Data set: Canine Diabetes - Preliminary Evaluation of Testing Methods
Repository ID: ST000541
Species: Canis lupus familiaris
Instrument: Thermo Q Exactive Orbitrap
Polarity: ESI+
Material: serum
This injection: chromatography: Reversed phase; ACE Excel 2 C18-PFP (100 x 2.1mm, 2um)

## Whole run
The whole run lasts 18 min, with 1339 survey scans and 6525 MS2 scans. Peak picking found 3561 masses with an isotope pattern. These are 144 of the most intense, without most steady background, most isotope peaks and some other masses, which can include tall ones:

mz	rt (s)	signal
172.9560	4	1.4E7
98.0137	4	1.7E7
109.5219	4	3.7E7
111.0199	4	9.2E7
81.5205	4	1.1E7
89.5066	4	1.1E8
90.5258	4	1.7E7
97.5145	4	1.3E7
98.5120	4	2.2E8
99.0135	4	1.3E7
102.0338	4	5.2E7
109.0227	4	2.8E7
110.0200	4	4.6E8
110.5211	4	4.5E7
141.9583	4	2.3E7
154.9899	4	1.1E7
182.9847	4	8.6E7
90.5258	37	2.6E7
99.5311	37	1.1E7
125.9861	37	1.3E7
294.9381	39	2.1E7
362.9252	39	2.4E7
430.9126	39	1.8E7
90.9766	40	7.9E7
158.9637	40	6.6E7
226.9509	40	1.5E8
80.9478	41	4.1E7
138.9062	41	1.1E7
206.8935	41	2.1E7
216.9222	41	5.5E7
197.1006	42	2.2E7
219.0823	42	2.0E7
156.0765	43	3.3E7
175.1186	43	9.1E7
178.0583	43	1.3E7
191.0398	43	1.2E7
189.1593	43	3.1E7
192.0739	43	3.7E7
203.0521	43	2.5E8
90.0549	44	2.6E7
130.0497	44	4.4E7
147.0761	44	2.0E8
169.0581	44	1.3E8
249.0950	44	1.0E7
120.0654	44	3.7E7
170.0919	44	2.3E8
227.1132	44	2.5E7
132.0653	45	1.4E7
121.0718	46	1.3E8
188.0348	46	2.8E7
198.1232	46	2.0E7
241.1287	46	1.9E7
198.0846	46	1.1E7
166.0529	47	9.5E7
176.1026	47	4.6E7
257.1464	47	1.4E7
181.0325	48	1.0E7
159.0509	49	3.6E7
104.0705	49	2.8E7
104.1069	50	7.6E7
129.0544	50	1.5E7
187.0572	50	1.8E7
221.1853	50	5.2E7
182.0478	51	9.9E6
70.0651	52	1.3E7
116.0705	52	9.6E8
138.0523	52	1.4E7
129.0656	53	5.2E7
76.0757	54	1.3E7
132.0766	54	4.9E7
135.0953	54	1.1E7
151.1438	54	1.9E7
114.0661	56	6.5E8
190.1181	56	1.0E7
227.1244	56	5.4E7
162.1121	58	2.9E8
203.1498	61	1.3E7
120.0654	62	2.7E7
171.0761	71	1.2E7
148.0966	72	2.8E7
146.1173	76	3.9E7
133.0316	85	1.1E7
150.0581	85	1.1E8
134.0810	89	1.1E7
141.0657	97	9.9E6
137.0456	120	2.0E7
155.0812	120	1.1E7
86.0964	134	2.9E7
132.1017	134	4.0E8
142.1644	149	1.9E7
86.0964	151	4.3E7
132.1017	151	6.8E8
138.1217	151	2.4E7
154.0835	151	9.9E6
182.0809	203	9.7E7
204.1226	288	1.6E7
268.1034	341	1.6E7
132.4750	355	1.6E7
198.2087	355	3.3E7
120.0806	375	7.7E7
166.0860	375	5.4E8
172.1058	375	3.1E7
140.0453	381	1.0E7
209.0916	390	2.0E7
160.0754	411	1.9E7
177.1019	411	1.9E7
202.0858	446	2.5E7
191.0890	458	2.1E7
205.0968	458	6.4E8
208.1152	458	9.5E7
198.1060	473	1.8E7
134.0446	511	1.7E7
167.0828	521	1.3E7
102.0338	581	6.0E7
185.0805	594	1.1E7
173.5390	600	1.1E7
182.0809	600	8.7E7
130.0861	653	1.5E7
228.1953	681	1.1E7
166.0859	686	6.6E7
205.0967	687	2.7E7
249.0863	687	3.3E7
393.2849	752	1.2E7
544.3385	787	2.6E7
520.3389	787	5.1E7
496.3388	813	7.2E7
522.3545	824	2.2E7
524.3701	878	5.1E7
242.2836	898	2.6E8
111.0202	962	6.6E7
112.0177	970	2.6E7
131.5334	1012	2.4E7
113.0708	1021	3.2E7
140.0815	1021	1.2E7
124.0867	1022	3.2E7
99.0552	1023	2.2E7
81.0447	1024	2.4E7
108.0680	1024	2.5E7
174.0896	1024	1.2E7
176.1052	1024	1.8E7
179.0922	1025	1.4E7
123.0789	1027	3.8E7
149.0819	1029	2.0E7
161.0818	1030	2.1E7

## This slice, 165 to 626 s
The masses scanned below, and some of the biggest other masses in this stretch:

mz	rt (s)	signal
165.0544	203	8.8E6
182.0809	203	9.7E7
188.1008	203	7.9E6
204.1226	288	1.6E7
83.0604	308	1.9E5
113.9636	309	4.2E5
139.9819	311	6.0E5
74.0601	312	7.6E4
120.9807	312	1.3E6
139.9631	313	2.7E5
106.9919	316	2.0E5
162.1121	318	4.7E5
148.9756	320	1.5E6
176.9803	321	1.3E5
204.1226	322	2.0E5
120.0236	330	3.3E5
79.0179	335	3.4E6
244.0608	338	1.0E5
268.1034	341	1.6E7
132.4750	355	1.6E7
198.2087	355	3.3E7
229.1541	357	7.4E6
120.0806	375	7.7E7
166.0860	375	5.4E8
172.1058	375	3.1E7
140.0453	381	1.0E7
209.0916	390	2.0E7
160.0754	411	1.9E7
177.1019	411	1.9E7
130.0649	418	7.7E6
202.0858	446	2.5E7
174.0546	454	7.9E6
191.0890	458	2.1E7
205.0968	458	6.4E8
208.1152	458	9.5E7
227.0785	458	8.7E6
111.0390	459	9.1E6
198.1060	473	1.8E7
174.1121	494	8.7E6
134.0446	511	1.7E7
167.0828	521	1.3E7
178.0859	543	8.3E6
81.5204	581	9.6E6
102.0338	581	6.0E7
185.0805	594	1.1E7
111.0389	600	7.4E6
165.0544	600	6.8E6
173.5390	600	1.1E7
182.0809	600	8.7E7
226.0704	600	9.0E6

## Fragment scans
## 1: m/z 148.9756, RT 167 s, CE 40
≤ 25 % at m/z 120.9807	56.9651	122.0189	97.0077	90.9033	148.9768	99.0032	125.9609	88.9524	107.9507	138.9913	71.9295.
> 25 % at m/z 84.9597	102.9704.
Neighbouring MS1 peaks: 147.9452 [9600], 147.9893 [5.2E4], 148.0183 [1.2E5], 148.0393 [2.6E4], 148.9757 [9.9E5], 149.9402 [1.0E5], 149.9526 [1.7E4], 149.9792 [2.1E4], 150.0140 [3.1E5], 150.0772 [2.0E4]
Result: Likely inorganic or metal-containing ion. (p = 0.80)

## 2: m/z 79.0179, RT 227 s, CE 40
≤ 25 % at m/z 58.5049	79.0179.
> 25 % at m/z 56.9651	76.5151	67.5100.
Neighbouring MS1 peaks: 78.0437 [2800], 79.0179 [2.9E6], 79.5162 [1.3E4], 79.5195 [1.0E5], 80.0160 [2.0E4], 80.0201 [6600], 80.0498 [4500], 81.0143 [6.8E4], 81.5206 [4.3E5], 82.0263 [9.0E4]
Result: Ion formula probably C5H3O+. Possibly formed in the source. Some main peaks are unassigned, so the spectrum may be mixed.

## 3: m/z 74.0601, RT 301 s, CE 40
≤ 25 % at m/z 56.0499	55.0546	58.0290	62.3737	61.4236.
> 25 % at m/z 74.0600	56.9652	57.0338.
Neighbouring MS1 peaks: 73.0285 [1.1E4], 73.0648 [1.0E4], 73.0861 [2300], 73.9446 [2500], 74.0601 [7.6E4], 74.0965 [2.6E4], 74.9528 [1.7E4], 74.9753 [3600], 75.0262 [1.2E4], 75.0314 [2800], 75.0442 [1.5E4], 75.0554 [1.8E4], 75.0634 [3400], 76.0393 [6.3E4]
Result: Ion C3H8NO+, likely [M+H]+ of C3H7NO; structure open. (p = 0.97).
Possible structures for C3H7NO [M+H]+ (probability): Aminoacetone, CC(=O)CN, p=0.43; Propanamide, CCC(N)=O, p=0.04; 3-Aminopropanal, NCCC=O, p=0.03; something else, p=0.50
Annotated peaks: 56.0499 C3H6N+; 57.0338 C3H5O+; 58.0290 C2H4NO+; 74.0600 C3H8NO+ (precursor)

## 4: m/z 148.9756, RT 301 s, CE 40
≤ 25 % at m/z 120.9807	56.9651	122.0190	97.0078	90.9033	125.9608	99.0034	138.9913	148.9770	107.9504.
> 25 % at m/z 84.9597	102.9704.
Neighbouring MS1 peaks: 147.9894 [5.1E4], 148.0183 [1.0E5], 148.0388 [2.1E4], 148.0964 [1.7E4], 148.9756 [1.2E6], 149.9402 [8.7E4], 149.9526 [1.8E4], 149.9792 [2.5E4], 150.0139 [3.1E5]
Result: Likely inorganic or metal-containing ion. (p = 0.80)

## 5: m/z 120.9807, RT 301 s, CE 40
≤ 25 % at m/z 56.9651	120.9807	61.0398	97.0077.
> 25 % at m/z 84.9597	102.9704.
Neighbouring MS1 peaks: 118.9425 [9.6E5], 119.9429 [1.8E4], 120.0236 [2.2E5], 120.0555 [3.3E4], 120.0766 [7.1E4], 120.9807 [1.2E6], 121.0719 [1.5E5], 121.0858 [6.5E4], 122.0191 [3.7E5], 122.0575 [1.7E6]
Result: Likely inorganic or metal-containing ion. (p = 0.80)

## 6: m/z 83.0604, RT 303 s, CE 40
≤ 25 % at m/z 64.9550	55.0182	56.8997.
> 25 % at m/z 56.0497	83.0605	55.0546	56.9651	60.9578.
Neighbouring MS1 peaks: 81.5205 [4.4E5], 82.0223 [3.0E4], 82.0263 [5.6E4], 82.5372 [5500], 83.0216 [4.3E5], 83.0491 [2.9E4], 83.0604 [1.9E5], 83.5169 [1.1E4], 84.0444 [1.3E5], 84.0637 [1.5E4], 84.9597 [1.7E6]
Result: Tentatively Fomepizole, Cc1cn[nH]c1 (C4H6N2, [M+H]+). The spectrum may be mixed.

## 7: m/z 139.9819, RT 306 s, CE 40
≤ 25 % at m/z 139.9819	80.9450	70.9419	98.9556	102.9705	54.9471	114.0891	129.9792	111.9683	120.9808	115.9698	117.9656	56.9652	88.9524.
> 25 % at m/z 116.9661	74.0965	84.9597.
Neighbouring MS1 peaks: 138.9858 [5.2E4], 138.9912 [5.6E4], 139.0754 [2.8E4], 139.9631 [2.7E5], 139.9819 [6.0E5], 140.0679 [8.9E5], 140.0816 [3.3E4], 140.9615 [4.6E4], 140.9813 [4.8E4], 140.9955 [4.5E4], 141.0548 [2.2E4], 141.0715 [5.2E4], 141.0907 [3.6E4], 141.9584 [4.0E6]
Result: Likely inorganic or metal-containing ion. (p = 0.80) The spectrum may be mixed.

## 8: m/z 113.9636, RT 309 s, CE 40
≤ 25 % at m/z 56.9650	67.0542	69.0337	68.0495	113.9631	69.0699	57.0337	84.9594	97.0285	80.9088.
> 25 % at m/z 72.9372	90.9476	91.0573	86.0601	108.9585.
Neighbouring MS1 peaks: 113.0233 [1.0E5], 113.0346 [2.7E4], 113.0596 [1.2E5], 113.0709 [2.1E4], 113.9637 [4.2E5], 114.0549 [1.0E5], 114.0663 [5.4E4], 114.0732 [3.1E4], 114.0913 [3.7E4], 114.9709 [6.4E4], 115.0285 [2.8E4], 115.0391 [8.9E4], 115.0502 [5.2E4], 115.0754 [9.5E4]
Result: No confident formula. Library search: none.

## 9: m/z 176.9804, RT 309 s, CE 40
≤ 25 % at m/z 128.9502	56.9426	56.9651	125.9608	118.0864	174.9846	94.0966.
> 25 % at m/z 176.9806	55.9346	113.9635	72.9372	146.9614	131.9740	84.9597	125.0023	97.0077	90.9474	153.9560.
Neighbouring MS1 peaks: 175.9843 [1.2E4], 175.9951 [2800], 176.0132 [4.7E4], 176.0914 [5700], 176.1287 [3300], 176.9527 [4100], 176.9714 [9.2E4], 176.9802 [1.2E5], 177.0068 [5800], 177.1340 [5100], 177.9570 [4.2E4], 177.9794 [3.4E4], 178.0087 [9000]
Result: Likely inorganic or metal-containing ion. (p = 0.80)

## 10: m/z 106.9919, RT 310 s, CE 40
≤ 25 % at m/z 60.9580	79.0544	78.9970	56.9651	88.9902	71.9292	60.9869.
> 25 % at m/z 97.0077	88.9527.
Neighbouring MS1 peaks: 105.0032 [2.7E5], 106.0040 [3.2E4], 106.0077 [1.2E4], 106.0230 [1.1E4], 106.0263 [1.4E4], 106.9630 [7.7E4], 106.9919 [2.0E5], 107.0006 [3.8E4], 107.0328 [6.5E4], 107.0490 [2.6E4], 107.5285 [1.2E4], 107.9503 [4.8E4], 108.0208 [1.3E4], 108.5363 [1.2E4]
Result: Reads as aluminium adduct ion (AlCH4O4+). This scan alone may not settle the call. (p = 0.78) The spectrum may be mixed.

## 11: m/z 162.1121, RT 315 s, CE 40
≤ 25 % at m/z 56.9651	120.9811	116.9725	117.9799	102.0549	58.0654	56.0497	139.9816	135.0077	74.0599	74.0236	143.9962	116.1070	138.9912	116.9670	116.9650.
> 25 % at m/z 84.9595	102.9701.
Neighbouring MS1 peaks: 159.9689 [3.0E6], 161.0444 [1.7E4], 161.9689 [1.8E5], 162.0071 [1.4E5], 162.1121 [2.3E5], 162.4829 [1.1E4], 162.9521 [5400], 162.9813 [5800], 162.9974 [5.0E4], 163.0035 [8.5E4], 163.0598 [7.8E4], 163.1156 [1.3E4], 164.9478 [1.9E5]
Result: Ion formula probably C7H16NO3+. The call may need more than this one scan. Some main peaks are unassigned, so the spectrum may be mixed. The spectrum may be mixed.

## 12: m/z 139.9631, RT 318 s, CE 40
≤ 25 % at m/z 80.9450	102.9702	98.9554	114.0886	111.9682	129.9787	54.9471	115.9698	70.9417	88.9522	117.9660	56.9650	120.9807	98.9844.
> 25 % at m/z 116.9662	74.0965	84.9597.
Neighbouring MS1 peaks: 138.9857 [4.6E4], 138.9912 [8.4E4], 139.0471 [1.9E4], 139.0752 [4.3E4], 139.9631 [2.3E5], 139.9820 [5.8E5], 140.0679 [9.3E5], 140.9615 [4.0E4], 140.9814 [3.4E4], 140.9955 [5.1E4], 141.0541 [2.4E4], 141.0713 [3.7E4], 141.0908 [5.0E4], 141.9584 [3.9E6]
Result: Likely inorganic or metal-containing ion. (p = 0.80) The spectrum may be mixed.

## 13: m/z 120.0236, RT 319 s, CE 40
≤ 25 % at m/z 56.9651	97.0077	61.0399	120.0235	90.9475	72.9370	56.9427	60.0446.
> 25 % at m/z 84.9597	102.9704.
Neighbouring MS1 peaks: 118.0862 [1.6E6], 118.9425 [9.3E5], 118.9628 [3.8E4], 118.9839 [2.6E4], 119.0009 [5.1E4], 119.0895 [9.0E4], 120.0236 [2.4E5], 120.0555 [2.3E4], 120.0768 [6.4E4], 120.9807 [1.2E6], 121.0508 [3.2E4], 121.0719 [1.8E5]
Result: Likely inorganic or metal-containing ion. (p = 0.80)

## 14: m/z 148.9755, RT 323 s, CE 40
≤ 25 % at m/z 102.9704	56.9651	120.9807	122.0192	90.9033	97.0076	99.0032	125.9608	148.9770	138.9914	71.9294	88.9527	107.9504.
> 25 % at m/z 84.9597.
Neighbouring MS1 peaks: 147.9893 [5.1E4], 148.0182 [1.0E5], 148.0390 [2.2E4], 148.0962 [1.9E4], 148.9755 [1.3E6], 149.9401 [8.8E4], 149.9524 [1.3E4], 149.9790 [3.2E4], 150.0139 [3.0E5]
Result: Likely inorganic or metal-containing ion. (p = 0.80)

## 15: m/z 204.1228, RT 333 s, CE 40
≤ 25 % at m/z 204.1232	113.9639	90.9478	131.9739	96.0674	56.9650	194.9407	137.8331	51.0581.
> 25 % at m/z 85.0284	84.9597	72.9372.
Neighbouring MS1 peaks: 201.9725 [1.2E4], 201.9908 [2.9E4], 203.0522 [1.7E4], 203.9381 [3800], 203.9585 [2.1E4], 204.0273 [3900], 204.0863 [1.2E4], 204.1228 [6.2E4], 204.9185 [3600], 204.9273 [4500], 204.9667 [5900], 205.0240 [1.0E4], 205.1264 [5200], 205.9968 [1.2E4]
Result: Composition C9H18NO4+; not identified further. This scan alone may not settle the call. Some main peaks are unassigned, so the spectrum may be mixed.

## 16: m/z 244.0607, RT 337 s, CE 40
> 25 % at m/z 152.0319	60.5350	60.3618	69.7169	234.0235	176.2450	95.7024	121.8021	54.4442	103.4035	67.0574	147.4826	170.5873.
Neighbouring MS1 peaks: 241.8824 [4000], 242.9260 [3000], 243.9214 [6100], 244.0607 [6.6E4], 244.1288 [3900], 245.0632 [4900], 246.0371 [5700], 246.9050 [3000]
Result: Composition C8H15NNaO4S+; not identified further. Another ion of the same compound would help confirm this. Some main peaks are unassigned, so the spectrum may be mixed.

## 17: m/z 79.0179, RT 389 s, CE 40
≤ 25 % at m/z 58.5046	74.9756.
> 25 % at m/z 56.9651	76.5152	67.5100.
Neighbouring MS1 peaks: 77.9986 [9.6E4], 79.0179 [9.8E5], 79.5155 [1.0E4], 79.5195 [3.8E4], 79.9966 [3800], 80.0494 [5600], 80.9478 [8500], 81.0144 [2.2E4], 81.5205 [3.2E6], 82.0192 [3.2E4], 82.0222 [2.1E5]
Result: Composition C5H3O+; not identified further. Possibly formed in the source. Some main peaks are unassigned, so the spectrum may be mixed.

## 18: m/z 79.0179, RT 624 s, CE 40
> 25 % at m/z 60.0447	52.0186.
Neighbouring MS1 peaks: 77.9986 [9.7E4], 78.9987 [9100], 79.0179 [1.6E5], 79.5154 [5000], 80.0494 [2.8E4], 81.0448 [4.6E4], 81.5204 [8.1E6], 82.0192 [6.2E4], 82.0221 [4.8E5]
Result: Composition C5H3O+; not identified further. Possibly formed in the source. Some main peaks are unassigned, so the spectrum may be mixed.

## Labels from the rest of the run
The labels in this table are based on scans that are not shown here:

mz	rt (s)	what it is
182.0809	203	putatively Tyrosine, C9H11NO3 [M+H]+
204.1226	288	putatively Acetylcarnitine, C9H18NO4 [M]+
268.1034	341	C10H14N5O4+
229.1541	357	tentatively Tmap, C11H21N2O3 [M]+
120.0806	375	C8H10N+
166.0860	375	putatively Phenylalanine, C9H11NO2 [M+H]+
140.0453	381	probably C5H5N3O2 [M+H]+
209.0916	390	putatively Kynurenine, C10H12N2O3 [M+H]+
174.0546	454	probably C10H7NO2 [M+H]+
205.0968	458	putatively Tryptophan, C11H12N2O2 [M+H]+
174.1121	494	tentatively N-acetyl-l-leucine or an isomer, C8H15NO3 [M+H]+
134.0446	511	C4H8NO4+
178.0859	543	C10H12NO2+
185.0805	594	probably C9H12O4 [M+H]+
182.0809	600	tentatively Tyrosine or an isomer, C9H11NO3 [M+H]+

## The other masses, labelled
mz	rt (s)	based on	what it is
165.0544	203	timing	probably [M+H-NH3]+ of the molecule that gives 182.0809 (putatively Tyrosine)
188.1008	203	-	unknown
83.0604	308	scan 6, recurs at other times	tentatively Fomepizole, C4H6N2 [M+H]+ (the spectrum may be mixed) (perhaps background, or a peak's tail)
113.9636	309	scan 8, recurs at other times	unknown (perhaps background, or a peak's tail)
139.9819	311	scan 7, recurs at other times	probably an inorganic or metal-containing ion (perhaps background, or a peak's tail)
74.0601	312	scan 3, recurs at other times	probably C3H7NO [M+H]+ (perhaps background, or a peak's tail)
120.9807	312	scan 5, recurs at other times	probably an inorganic or metal-containing ion (perhaps background, or a peak's tail)
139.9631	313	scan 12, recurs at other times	probably an inorganic or metal-containing ion (perhaps background, or a peak's tail)
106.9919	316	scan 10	probably an aluminium adduct ion
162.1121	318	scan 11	tentatively C7H16NO3+ (the spectrum may be mixed)
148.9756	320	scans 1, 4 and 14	probably an inorganic or metal-containing ion
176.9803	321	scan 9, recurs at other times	probably an inorganic or metal-containing ion (perhaps background, or a peak's tail)
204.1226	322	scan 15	probably C9H18NO4+ (the spectrum may be mixed)
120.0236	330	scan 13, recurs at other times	probably an inorganic or metal-containing ion (perhaps background, or a peak's tail)
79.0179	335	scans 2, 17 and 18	tentatively C5H3O+ (the spectrum may be mixed)
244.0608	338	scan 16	probably C8H15NNaO4S+ (the spectrum may be mixed)
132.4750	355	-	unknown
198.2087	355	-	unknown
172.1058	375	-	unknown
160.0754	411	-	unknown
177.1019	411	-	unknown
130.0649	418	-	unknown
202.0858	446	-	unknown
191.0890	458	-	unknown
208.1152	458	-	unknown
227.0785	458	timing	probably [M+Na]+ of the molecule that gives 205.0968 (putatively Tryptophan)
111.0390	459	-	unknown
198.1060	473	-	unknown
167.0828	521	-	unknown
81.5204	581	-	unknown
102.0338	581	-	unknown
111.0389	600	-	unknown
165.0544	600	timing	probably [M+H-NH3]+ of the molecule that gives 182.0809 (tentatively Tyrosine or an isomer)
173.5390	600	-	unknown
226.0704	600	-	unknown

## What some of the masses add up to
- At 203 s, 2 masses probably come from one molecule, putatively Tyrosine (C9H11NO3): 182.0809 [M+H]+ and 165.0544 [M+H-NH3]+.
- At 458 s, 2 masses probably come from one molecule, putatively Tryptophan (C11H12N2O2): 205.0968 [M+H]+ and 227.0785 [M+Na]+.
- At 600 s, 2 masses probably come from one molecule, tentatively Tyrosine or an isomer (C9H11NO3): 182.0809 [M+H]+ and 165.0544 [M+H-NH3]+.